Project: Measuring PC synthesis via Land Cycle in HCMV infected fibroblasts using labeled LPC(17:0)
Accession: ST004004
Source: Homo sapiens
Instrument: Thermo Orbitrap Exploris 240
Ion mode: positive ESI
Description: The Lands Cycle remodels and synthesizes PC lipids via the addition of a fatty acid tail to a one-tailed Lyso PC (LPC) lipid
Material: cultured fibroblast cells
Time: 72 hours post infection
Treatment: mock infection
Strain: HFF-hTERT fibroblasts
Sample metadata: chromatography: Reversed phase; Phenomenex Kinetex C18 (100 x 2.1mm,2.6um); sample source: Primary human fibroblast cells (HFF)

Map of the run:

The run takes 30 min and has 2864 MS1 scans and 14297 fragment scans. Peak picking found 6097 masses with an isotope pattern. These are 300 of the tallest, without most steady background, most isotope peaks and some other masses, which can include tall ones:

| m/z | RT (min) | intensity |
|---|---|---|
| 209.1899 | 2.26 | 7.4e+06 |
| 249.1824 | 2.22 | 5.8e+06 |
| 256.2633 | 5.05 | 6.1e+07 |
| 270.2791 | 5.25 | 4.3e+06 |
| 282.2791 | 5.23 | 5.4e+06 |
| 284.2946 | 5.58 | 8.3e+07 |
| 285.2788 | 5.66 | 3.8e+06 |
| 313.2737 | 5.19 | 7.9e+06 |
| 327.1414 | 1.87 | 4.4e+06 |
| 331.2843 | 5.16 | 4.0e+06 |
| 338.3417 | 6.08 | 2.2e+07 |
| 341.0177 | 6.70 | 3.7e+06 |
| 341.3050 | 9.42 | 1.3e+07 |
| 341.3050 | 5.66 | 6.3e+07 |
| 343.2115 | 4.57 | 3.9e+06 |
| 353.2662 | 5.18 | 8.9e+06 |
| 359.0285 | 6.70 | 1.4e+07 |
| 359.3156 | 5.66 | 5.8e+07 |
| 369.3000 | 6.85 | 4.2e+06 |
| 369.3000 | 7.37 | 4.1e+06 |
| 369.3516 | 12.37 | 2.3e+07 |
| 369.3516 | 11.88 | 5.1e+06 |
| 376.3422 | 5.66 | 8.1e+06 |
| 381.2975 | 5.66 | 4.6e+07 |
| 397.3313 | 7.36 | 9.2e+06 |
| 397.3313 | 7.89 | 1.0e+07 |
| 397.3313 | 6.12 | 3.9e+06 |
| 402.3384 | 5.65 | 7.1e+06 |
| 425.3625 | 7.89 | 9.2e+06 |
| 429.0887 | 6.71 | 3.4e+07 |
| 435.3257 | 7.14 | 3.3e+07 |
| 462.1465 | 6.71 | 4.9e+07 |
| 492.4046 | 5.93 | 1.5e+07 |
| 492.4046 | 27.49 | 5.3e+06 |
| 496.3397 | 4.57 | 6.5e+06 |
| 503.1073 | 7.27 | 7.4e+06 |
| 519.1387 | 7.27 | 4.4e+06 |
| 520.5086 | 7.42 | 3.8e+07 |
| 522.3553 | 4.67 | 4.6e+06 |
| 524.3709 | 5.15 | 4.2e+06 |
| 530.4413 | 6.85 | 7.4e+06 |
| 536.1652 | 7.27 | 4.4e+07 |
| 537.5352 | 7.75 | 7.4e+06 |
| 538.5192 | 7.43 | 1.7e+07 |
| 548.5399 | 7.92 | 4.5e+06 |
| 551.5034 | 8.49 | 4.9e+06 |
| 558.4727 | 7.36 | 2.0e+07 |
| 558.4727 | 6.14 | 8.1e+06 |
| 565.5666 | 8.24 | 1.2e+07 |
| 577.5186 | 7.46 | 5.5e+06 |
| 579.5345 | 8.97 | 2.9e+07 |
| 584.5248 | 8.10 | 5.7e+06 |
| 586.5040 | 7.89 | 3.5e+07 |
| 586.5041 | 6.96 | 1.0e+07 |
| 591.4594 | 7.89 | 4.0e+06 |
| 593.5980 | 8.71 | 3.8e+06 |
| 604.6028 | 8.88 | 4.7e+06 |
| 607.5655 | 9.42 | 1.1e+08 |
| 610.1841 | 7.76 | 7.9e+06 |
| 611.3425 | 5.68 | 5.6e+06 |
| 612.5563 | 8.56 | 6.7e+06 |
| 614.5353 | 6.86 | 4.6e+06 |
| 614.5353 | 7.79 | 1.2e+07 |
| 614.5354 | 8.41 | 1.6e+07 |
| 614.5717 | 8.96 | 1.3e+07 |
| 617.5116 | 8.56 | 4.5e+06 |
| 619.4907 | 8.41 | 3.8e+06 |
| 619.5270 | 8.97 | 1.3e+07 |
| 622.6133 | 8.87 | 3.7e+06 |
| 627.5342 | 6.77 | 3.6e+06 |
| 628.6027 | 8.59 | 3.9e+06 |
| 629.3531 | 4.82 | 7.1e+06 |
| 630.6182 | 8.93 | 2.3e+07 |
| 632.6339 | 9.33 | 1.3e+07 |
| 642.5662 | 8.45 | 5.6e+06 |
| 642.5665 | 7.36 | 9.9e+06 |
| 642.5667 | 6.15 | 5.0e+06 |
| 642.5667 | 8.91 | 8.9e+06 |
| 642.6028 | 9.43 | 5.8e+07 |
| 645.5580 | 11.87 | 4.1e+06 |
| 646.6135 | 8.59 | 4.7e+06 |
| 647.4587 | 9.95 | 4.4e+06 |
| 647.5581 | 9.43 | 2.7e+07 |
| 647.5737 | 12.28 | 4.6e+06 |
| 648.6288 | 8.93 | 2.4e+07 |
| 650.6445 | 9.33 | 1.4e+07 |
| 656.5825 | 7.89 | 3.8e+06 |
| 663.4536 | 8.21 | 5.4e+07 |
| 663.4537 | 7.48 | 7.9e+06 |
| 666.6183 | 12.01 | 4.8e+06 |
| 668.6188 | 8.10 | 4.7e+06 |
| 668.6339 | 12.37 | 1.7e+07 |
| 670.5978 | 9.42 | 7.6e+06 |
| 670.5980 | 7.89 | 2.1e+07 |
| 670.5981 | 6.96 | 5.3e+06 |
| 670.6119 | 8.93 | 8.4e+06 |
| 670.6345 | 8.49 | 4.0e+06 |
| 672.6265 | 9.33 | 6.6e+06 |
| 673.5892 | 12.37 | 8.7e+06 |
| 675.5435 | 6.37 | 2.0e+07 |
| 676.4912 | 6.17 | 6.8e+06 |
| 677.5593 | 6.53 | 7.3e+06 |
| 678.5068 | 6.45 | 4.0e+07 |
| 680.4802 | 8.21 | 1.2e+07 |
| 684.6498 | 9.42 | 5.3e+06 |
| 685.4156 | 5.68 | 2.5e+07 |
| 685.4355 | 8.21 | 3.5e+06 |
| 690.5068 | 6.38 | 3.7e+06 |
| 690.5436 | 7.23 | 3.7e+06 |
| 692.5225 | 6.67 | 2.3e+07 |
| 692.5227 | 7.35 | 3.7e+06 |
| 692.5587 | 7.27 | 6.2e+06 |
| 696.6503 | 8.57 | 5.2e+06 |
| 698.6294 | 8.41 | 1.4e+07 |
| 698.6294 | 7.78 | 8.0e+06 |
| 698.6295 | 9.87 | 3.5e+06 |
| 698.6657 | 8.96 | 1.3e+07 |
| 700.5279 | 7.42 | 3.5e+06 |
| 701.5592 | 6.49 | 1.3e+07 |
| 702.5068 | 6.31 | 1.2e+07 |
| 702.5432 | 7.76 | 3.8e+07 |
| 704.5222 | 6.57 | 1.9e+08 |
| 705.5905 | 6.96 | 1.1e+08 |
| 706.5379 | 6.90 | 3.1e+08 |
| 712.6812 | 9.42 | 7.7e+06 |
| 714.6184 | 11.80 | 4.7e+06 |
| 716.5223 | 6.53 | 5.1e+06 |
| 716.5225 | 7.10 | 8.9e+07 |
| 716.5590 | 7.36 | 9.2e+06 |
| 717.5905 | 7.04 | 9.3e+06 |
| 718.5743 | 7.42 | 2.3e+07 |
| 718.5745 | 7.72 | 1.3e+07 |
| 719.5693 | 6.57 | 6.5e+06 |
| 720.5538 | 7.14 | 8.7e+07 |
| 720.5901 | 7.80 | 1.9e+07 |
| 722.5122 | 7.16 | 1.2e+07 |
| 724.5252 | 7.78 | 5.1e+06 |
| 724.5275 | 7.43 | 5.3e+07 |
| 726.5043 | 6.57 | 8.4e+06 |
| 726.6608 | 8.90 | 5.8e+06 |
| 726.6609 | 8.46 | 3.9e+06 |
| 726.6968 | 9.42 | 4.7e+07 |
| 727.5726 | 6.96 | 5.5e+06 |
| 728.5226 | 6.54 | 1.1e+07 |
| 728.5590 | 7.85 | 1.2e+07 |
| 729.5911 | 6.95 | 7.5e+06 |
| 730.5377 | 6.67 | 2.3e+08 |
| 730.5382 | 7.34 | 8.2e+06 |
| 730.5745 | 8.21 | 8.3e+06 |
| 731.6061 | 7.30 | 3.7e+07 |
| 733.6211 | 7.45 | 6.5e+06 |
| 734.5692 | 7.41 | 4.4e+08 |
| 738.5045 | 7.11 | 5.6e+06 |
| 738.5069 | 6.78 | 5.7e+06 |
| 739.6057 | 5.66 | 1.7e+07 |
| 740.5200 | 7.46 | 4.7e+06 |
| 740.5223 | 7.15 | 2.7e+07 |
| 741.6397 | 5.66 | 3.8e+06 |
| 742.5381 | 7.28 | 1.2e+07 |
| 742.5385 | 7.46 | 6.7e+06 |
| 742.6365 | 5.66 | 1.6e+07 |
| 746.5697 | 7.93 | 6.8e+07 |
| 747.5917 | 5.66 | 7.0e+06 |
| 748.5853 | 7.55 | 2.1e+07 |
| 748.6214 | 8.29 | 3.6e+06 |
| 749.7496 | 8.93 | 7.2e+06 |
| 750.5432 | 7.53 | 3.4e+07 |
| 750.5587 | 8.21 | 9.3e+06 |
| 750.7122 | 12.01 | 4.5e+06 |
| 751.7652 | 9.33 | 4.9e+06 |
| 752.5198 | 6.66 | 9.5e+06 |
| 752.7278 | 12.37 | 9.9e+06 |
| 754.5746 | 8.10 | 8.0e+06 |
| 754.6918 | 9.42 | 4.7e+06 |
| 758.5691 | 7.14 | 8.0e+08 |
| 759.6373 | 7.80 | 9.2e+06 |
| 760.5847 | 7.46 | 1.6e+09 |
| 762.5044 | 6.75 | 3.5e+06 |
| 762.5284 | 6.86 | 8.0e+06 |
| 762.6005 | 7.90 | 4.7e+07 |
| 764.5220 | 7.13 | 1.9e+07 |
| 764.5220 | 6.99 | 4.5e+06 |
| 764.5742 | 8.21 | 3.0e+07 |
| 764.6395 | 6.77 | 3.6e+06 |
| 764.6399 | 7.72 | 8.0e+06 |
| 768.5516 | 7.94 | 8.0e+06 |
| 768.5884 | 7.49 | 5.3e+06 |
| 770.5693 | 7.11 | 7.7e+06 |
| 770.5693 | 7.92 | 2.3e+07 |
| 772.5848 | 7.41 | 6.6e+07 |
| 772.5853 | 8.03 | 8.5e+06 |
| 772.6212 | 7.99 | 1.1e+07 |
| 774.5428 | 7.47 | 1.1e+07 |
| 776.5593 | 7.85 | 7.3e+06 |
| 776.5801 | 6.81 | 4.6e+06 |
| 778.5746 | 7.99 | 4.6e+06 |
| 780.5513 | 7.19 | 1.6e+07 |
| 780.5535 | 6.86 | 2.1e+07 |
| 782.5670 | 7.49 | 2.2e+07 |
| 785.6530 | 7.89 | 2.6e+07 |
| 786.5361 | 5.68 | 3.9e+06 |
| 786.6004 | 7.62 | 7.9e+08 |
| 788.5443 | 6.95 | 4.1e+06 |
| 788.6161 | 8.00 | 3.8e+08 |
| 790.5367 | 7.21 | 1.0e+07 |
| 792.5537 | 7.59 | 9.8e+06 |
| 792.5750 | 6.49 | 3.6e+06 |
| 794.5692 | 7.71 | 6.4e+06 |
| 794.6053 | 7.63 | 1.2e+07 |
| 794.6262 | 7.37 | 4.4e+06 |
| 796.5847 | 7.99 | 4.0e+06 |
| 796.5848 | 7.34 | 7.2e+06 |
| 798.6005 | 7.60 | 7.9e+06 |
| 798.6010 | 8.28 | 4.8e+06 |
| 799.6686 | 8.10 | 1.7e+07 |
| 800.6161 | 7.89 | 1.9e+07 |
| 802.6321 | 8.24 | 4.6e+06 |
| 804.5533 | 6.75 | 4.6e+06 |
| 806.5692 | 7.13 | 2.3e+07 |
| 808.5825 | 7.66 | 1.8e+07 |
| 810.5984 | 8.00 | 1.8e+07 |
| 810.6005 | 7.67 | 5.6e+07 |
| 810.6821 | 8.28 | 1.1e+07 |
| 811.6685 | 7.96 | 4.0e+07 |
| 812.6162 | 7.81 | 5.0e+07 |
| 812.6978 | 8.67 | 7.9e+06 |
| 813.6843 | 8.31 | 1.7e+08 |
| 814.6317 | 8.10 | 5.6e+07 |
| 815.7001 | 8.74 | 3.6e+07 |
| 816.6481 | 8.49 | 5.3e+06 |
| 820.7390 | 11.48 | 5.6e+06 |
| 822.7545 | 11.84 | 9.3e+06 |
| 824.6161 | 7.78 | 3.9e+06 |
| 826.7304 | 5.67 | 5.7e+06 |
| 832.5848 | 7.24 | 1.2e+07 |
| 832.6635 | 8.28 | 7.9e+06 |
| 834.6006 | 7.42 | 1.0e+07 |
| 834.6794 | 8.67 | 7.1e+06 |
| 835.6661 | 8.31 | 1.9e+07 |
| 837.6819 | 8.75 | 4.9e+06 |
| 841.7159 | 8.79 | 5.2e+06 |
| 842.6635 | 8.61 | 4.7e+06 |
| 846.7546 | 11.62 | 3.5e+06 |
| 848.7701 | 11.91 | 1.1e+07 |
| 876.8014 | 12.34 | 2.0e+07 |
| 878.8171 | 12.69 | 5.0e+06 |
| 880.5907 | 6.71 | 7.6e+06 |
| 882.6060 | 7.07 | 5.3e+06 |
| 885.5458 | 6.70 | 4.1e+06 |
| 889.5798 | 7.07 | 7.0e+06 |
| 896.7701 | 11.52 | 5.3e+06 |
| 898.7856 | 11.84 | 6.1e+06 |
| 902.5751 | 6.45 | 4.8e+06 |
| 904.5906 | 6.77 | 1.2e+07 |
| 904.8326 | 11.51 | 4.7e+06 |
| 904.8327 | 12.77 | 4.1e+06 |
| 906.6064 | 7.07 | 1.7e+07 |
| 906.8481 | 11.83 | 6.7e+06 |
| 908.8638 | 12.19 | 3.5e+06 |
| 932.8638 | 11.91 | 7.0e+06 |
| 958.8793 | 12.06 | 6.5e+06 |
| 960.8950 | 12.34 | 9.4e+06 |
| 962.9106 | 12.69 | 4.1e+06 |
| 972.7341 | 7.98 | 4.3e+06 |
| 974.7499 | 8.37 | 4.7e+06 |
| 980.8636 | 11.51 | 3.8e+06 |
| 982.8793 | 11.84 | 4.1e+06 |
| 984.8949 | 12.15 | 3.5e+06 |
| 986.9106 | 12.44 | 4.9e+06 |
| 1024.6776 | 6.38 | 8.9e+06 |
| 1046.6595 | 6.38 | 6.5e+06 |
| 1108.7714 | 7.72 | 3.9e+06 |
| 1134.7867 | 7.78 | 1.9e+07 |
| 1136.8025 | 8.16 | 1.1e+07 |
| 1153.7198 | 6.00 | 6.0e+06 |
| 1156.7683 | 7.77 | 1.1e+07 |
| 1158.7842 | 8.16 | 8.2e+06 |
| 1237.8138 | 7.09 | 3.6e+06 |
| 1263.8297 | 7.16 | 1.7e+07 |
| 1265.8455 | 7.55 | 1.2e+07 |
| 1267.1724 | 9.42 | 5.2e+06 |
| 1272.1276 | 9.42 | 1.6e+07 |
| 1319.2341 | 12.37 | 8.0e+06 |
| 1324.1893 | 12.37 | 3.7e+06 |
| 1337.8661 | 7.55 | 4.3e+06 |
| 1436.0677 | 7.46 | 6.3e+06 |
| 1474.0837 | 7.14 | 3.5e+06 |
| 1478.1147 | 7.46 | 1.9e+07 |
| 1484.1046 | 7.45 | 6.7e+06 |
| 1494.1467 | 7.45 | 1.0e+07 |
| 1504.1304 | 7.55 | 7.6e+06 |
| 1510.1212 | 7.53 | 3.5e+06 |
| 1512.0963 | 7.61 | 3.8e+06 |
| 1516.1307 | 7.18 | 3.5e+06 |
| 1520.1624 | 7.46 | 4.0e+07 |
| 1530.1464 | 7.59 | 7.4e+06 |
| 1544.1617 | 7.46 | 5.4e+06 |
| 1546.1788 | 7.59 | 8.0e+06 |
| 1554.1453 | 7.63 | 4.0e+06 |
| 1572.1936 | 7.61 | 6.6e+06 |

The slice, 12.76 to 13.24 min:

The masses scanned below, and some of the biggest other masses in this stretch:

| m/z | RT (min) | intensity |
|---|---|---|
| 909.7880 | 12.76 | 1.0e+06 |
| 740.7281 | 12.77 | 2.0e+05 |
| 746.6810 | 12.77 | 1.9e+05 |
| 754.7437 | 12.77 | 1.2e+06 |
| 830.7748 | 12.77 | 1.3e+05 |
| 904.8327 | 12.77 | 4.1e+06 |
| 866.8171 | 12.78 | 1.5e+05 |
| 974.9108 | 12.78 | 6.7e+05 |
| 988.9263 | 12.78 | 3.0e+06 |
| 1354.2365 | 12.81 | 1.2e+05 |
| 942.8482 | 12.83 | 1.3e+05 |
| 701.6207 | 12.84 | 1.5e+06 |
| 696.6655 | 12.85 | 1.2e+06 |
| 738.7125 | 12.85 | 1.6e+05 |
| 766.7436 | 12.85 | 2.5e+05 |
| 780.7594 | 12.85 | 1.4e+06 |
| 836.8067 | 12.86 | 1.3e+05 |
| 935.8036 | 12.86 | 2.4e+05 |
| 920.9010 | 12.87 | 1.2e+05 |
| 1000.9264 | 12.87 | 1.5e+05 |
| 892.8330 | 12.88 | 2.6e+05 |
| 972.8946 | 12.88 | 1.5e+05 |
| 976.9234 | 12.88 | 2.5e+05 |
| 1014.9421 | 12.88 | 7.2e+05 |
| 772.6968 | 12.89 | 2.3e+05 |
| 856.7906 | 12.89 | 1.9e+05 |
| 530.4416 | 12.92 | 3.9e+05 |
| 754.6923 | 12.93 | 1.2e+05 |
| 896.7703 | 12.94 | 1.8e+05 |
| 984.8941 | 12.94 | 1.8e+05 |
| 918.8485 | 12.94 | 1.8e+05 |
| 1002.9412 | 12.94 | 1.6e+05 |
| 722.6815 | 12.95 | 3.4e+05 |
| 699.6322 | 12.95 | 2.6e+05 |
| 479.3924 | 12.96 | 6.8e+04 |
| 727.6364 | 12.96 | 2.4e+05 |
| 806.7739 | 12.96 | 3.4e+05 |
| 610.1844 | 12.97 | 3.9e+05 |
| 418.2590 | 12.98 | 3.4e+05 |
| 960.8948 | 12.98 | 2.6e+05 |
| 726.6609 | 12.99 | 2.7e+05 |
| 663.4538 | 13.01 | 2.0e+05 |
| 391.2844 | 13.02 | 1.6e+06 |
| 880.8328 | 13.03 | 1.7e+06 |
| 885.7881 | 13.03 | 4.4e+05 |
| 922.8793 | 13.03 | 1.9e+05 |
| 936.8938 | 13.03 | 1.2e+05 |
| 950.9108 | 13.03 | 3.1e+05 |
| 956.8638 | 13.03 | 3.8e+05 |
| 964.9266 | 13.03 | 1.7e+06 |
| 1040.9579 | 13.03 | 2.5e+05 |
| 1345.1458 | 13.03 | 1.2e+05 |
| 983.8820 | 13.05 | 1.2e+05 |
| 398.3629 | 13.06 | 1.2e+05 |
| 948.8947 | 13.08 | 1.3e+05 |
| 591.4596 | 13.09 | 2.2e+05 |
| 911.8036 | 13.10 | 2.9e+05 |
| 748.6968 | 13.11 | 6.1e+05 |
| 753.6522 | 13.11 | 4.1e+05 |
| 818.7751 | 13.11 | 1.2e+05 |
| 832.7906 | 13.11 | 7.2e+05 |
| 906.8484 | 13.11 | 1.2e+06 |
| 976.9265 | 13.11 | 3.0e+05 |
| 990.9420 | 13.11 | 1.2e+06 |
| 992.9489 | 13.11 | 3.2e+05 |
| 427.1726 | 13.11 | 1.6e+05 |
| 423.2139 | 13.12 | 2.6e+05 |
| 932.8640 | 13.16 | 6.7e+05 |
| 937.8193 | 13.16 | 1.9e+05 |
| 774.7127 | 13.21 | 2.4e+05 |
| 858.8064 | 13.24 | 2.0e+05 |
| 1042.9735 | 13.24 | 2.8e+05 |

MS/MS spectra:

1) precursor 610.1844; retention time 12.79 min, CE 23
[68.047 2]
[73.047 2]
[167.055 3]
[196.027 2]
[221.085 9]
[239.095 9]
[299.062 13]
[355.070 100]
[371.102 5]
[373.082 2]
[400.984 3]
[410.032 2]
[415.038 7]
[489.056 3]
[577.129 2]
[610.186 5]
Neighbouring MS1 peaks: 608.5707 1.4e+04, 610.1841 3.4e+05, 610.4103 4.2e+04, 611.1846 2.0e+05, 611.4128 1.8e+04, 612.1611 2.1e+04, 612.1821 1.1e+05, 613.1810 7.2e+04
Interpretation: Likely siloxane background ion.

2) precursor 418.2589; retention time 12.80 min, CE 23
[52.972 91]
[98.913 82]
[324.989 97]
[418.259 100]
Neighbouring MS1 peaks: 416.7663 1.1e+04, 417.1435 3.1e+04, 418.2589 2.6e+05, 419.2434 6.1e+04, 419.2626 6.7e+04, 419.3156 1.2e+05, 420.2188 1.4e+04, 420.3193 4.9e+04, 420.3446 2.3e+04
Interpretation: Tentative composition C24H36NO5+.

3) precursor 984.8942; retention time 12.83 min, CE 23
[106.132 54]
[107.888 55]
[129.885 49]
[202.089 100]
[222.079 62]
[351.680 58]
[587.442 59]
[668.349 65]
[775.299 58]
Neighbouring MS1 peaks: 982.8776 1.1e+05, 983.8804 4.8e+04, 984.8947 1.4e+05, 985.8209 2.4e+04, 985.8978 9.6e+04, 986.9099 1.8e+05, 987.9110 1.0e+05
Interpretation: Tentative composition C63H118NO6+. A better scan would help confirm this. Much of the strong signal is not assigned to this ion.

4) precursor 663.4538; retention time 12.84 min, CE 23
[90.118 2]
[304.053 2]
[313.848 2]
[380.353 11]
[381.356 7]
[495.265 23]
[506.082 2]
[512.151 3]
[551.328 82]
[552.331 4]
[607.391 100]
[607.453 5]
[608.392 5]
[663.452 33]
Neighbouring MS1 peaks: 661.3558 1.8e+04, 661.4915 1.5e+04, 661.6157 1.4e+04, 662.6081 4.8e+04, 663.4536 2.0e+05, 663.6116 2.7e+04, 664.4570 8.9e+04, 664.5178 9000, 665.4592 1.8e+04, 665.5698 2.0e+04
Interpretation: [M+H]+ of C42H63O4P, probably Tris(2,4-di-tert-butylphenyl)phosphate, CC(C)(C)c1ccc(OP(=O)(Oc2ccc(C(C)(C)C)cc2C(C)(C)C)Oc2ccc(C(C)(C)C)cc2C(C)(C)C)c(C(C)(C)C)c1. Likely class: Organic phosphoric acids and derivatives.
Ranked candidates for C42H63O4P [M+H]+:
Tris(2,4-di-tert-butylphenyl)phosphate, CC(C)(C)c1ccc(OP(=O)(Oc2ccc(C(C)(C)C)cc2C(C)(C)C)Oc2ccc(C(C)(C)C)cc2C(C)(C)C)c(C(C)(C)C)c1 (78%)
other (22%)
Peak assignments:
m/z 495.265 C30H40O4P+
m/z 551.328 C34H48O4P+
m/z 607.391 C38H56O4P+ (C4H8 lost)
m/z 663.452 C42H64O4P+ (precursor)

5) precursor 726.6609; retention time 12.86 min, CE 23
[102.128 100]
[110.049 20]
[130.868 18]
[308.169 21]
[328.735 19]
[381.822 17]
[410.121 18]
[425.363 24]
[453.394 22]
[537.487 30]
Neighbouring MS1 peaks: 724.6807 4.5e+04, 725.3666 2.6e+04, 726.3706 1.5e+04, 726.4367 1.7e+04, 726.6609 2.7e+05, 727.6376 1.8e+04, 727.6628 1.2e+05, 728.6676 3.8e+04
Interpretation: Tentative composition C44H88NO6+. Likely class: Glycerolipids.
Peak assignments:
m/z 425.363 C26H49O4+
m/z 453.394 C28H53O4+
m/z 537.487 C34H65O4+

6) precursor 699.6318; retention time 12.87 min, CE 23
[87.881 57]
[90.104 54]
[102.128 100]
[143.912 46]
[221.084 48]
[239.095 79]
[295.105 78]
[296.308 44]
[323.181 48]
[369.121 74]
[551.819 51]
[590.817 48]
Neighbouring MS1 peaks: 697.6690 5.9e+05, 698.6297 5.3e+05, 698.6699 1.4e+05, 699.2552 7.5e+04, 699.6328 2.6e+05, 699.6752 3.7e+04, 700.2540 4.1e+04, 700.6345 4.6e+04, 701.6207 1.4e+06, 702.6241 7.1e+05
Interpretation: Ion formula C42H84NO6+; adduct and structure open. What was isolated is the M+1 isotope of that ion.

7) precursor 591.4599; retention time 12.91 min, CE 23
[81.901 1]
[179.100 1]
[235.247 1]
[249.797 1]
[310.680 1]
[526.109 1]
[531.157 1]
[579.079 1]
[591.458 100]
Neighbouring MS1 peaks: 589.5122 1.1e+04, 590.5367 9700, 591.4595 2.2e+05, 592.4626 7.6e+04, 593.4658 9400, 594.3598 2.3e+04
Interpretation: Ion formula C34H64NaO6+; adduct and structure open. This ion alone may not settle the call.

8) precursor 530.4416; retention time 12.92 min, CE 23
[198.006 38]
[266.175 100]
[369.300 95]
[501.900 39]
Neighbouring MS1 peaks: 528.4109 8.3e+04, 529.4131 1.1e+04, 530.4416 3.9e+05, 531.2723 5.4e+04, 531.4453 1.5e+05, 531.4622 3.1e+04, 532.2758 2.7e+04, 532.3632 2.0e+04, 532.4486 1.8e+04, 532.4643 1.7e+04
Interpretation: Tentative composition C30H60NO6+.
Peak assignments:
m/z 266.175 C15H24NO3+
m/z 369.300 C22H41O4+

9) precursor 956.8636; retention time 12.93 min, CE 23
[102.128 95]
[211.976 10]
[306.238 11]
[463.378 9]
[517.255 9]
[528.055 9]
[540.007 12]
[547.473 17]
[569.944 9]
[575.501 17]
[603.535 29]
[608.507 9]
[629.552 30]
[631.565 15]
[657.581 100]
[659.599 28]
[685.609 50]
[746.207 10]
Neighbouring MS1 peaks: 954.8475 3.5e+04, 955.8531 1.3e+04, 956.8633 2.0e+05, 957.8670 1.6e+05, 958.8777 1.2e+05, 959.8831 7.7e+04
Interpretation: Ion formula C61H114NO6+; adduct and structure open. Likely class: Glycerolipids.
Peak assignments:
m/z 463.378 C29H51O4+
m/z 547.473 C35H63O4+
m/z 575.501 C37H67O4+
m/z 603.535 C39H71O4+
m/z 631.565 C41H75O4+
m/z 657.581 C43H77O4+
m/z 659.599 C43H79O4+

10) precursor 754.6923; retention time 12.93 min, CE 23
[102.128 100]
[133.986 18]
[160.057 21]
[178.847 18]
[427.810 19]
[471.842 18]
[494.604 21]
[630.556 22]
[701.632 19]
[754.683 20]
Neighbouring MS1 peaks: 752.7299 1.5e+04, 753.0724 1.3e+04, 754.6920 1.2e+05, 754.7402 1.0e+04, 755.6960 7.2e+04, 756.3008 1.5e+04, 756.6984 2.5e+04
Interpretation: Tentative composition C46H92NO6+. A better scan would help confirm this.

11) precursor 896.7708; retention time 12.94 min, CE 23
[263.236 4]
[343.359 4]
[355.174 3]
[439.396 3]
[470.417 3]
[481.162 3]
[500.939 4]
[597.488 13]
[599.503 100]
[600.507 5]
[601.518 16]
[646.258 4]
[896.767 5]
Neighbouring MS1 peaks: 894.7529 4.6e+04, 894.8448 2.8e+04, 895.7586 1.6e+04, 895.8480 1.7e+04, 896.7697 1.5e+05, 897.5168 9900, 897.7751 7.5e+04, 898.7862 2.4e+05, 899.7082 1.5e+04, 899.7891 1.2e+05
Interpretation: Ion C57H102NO6+, likely [M+NH4]+ of C57H98O6; structure open. Likely class: Glycerolipids.
Peak assignments:
m/z 263.236 C18H31O+
m/z 597.488 C39H65O4+
m/z 599.503 C39H67O4+
m/z 601.518 C39H69O4+
m/z 896.767 C57H102NO6+ (precursor)

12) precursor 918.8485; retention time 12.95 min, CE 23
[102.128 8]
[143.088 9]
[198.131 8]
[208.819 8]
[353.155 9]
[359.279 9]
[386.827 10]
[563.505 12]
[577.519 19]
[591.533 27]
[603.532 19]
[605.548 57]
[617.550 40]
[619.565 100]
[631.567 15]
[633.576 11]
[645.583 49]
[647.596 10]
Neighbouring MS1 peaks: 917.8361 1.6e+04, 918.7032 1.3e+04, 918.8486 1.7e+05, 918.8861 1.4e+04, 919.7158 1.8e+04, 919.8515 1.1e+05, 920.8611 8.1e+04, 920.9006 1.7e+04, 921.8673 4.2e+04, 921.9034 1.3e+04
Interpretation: triacylglycerol; TG 55:2; C58H108O6; [M+NH4]+.
Peak assignments:
m/z 102.128 C6H16N+
m/z 359.279 C20H39O5+
m/z 563.505 C36H67O4+
m/z 577.519 C37H69O4+
m/z 591.533 C38H71O4+
m/z 617.550 C40H73O4+
m/z 619.565 C40H75O4+
m/z 631.567 C41H75O4+
m/z 645.583 C42H77O4+
m/z 647.596 C42H79O4+

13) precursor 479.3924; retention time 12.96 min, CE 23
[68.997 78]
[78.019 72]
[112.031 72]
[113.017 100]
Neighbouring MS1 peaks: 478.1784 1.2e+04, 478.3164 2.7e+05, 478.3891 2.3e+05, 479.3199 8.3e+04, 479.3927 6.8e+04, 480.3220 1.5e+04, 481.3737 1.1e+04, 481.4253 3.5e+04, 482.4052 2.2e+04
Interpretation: Tentative composition C29H52NO4+. What was isolated is the M+1 isotope of that ion. The spectrum may be mixed.

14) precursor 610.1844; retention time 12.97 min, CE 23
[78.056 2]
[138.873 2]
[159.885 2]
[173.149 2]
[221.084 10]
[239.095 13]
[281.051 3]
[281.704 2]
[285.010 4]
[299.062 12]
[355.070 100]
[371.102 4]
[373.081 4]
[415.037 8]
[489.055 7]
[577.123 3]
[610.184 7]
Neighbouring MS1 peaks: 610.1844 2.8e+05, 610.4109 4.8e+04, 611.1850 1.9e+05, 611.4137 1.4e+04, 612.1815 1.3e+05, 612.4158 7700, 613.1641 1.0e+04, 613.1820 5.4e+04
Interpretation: Likely siloxane background ion.

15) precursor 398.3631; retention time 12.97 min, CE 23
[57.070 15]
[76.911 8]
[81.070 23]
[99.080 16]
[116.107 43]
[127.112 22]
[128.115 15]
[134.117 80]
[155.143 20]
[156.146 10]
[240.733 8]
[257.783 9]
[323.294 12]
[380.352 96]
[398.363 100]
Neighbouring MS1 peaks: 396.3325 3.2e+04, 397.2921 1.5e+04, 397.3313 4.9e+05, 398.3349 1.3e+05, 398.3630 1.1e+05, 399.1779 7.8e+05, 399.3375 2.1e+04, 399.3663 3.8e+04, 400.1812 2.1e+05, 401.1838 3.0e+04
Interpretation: Tentatively the lipid FA 18:1 amide of diisopropanolamine (C24H47NO3, [M+H]+). The spectrum may be mixed.
Peak assignments:
m/z 57.070 C4H9+
m/z 81.070 C6H9+
m/z 99.080 C6H11O+
m/z 116.107 C6H14NO+
m/z 127.112 C8H15O+
m/z 134.117 C6H16NO2+
m/z 155.143 C10H19O+
m/z 323.294 C21H39O2+ (C3H9NO lost)
m/z 380.352 C24H46NO2+ (H2O lost)
m/z 398.363 C24H48NO3+ (precursor)

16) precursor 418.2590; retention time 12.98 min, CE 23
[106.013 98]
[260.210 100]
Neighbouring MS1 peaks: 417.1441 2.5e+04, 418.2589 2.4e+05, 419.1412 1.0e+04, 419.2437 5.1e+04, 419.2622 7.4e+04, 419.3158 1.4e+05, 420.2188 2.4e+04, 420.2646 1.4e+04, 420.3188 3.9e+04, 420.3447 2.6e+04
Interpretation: Tentative composition C24H36NO5+. A better scan would help confirm this.

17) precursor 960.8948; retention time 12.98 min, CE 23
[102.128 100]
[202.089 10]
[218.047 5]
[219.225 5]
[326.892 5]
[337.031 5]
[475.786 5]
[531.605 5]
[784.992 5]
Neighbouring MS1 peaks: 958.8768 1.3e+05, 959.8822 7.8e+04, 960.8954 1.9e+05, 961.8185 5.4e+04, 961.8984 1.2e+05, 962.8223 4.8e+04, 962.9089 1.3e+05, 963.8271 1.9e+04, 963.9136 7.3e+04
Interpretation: Tentative composition C61H118NO6+.

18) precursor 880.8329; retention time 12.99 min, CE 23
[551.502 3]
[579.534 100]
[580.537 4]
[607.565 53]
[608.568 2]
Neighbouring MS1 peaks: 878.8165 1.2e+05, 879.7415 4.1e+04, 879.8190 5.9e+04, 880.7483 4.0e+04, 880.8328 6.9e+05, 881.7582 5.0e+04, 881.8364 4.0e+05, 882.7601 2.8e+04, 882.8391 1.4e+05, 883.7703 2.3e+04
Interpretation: Level 3: TG 52:0 | C55H106O6 | [M+NH4]+. Only the total of carbons and double bonds is known.
Peak assignments:
m/z 579.534 C37H71O4+
m/z 607.565 C39H75O4+

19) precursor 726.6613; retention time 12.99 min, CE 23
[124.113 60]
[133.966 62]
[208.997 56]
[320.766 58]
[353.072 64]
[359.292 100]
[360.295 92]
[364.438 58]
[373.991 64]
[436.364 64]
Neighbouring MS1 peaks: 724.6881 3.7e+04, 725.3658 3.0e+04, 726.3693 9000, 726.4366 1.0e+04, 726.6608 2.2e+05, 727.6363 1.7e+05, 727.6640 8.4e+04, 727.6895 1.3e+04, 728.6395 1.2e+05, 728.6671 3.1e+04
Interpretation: Ion formula C44H88NO6+; adduct and structure open. A better scan would help confirm this. Much of the strong signal is not assigned to this ion.

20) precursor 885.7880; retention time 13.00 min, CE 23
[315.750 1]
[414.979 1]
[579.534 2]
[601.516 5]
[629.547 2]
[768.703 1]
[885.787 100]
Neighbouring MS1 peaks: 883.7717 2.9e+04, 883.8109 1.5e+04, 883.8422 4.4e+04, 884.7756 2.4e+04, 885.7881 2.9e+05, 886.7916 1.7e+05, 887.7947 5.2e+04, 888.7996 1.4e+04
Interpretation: Elutes with scan 18, and the two masses fit one molecule, C55H106O6, as [M+NH4]+ there and [M+Na]+ here. The ion is then C55H106NaO6+.
Peak assignments:
m/z 579.534 C37H71O4+
m/z 601.516 C37H70NaO4+
m/z 629.547 C39H74NaO4+
m/z 885.787 C55H106NaO6+ (precursor)

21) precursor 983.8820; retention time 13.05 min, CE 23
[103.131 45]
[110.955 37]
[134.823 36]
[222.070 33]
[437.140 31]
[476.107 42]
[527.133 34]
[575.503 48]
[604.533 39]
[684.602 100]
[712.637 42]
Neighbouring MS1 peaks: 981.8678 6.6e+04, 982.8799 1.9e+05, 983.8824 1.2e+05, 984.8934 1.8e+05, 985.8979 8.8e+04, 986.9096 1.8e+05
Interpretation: Ion formula C63H116NO6+; adduct and structure open. What was isolated is the M+1 isotope of that ion.

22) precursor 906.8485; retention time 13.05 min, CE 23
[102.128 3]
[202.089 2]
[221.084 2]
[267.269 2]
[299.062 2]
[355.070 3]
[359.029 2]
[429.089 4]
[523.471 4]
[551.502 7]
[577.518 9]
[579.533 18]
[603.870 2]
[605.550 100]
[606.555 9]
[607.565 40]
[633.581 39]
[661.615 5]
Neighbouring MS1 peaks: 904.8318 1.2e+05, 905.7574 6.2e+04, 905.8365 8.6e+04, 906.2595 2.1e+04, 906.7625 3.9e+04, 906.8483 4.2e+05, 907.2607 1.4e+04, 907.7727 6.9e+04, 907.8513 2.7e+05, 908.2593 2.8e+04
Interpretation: Lipid: TG 54:1 (C57H108O6, [M+NH4]+). Sum composition; the individual chains are not resolved.
Peak assignments:
m/z 551.502 C35H67O4+
m/z 577.518 C37H69O4+
m/z 579.533 C37H71O4+
m/z 605.550 C39H73O4+
m/z 607.565 C39H75O4+
m/z 633.581 C41H77O4+
m/z 661.615 C43H81O4+

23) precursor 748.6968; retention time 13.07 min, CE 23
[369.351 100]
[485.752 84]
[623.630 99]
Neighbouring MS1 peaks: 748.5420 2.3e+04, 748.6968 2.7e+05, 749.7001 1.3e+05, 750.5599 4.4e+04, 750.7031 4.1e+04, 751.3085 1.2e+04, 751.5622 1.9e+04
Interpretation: Likely the lipid CE 24:3 (C51H86O2, [M+NH4]+).

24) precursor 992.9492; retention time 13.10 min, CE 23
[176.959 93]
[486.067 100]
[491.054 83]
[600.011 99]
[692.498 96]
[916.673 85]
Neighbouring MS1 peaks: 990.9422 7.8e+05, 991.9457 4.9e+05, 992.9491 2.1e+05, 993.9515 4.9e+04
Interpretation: Tentative composition C63H124NO6+. What was isolated is the M+2 isotope of that ion.

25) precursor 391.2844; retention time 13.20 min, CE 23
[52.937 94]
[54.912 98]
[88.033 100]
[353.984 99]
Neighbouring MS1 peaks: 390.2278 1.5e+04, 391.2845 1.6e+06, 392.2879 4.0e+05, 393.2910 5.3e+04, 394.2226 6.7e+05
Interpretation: Tentative composition C24H39O4+. Much of the strong signal is not assigned to this ion.

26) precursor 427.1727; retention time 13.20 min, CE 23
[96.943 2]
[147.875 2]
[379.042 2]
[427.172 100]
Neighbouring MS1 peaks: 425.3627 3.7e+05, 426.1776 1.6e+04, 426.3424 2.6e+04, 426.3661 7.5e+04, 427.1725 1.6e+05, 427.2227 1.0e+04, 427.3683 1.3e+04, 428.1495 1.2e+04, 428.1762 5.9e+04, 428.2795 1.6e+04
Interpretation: Tentative composition C22H28NaO7+. This ion alone may not settle the call.

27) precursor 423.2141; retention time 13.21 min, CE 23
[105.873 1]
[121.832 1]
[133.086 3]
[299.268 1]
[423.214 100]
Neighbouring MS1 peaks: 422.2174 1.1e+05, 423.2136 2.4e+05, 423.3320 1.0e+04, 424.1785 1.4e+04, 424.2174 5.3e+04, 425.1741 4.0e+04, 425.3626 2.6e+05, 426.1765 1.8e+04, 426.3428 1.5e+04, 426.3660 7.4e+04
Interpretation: Tentative composition C24H32NaO5+. This ion alone may not settle the call.

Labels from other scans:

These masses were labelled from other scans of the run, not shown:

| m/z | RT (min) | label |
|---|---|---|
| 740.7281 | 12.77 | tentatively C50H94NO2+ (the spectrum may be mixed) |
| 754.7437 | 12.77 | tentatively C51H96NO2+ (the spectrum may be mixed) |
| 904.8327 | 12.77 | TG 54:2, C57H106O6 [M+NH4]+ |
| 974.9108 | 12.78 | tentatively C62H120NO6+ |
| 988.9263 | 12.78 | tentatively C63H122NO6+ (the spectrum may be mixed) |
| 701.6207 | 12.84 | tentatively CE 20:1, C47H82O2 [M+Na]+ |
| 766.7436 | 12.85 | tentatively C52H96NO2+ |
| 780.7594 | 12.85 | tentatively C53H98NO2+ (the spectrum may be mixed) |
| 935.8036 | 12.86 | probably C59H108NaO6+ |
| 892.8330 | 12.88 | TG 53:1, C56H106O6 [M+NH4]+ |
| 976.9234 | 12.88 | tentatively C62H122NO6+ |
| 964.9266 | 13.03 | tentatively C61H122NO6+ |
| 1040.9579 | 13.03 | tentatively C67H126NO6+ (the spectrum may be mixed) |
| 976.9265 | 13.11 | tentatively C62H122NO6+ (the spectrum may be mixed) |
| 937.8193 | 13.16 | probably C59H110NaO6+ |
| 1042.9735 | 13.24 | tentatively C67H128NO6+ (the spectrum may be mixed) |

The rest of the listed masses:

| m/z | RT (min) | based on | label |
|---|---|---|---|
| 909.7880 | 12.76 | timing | probably [M+Na]+ of the molecule that gives 904.8327 (TG 54:2) |
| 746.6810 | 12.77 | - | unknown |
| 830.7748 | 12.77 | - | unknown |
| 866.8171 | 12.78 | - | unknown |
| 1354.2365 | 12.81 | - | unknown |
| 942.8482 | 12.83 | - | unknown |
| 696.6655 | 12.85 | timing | probably [M+NH4]+ of the molecule that gives 701.6207 (tentatively CE 20:1) |
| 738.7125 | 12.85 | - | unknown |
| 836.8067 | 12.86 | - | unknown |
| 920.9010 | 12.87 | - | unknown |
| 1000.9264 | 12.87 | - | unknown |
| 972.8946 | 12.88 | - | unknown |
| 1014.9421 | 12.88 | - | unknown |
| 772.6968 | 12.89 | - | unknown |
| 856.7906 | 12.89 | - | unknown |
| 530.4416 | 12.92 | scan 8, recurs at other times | tentatively C30H60NO6+ (perhaps background, or a peak's tail) |
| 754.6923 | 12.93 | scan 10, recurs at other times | tentatively C46H92NO6+ (perhaps background, or a peak's tail) |
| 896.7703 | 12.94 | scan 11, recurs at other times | probably C57H98O6 [M+NH4]+ (perhaps background, or a peak's tail) |
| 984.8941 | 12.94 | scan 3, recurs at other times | tentatively C63H118NO6+ (the spectrum may be mixed) (perhaps background, or a peak's tail) |
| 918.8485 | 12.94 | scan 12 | TG 55:2, C58H108O6 [M+NH4]+ |
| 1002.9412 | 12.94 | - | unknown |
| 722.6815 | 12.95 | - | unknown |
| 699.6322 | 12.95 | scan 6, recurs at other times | perhaps an isotope peak of C42H84NO6+ (perhaps background, or a peak's tail) |
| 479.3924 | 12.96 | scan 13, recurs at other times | perhaps an isotope peak of C29H52NO4+ (perhaps background, or a peak's tail) |
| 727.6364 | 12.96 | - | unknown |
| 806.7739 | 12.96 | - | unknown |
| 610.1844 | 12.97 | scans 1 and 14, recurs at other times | probably a siloxane background ion (perhaps background, or a peak's tail) |
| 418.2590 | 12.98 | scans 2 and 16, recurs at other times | tentatively C24H36NO5+ (perhaps background, or a peak's tail) |
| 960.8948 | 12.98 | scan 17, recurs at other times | tentatively C61H118NO6+ (perhaps background, or a peak's tail) |
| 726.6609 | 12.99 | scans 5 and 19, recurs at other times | tentatively C44H88NO6+ (perhaps background, or a peak's tail) |
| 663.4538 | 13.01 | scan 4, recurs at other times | likely Tris(2,4-di-tert-butylphenyl)phosphate, C42H63O4P [M+H]+, usually a lab contaminant (perhaps background, or a peak's tail) |
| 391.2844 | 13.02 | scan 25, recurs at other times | tentatively C24H39O4+ (the spectrum may be mixed) (perhaps background, or a peak's tail) |
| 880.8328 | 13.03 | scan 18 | TG 52:0, C55H106O6 [M+NH4]+ |
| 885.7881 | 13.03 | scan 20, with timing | probably [M+Na]+ of the molecule that gives 880.8328 (TG 52:0) |
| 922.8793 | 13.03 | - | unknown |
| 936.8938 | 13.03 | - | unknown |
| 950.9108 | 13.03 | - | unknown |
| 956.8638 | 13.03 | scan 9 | C61H114NO6+ |
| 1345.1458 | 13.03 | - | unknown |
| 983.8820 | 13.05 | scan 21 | perhaps an isotope peak of C63H116NO6+ |
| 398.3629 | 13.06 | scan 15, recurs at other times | tentatively FA 18:1 amide of diisopropanolamine, C24H47NO3 [M+H]+ (the spectrum may be mixed), usually a lab contaminant (perhaps background, or a peak's tail) |
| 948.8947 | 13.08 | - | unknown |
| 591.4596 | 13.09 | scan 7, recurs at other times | probably C34H64NaO6+ (perhaps background, or a peak's tail) |
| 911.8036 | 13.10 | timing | probably [M+Na]+ of the molecule that gives 906.8484 (TG 54:1) |
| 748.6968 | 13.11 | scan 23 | likely CE 24:3, C51H86O2 [M+NH4]+ |
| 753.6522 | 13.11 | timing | probably [M+Na]+ of the molecule that gives 748.6968 (likely CE 24:3) |
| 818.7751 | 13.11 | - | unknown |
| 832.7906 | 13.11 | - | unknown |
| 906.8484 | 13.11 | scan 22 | TG 54:1, C57H108O6 [M+NH4]+ |
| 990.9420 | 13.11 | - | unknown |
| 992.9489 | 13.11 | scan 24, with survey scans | probably an isotope peak of 990.9420 |
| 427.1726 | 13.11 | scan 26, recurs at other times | tentatively C22H28NaO7+ (perhaps background, or a peak's tail) |
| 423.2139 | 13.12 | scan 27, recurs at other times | tentatively C24H32NaO5+ (perhaps background, or a peak's tail) |
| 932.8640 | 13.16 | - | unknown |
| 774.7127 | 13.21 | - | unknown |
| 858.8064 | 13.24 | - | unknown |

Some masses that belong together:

- At 12.77 min, 2 masses probably come from one molecule, TG 54:2 (C57H106O6): 904.8327 [M+NH4]+ and 909.7880 [M+Na]+.
- At 12.84 min, 2 masses probably come from one molecule, tentatively CE 20:1 (C47H82O2): 701.6207 [M+Na]+ and 696.6655 [M+NH4]+.
- At 13.03 min, 2 masses probably come from one molecule, TG 52:0 (C55H106O6): 880.8328 [M+NH4]+ and 885.7881 [M+Na]+.
- At 13.11 min, 2 masses probably come from one molecule, TG 54:1 (C57H108O6): 906.8484 [M+NH4]+ and 911.8036 [M+Na]+.
- At 13.11 min, 2 masses probably come from one molecule, likely CE 24:3 (C51H86O2): 748.6968 [M+NH4]+ and 753.6522 [M+Na]+.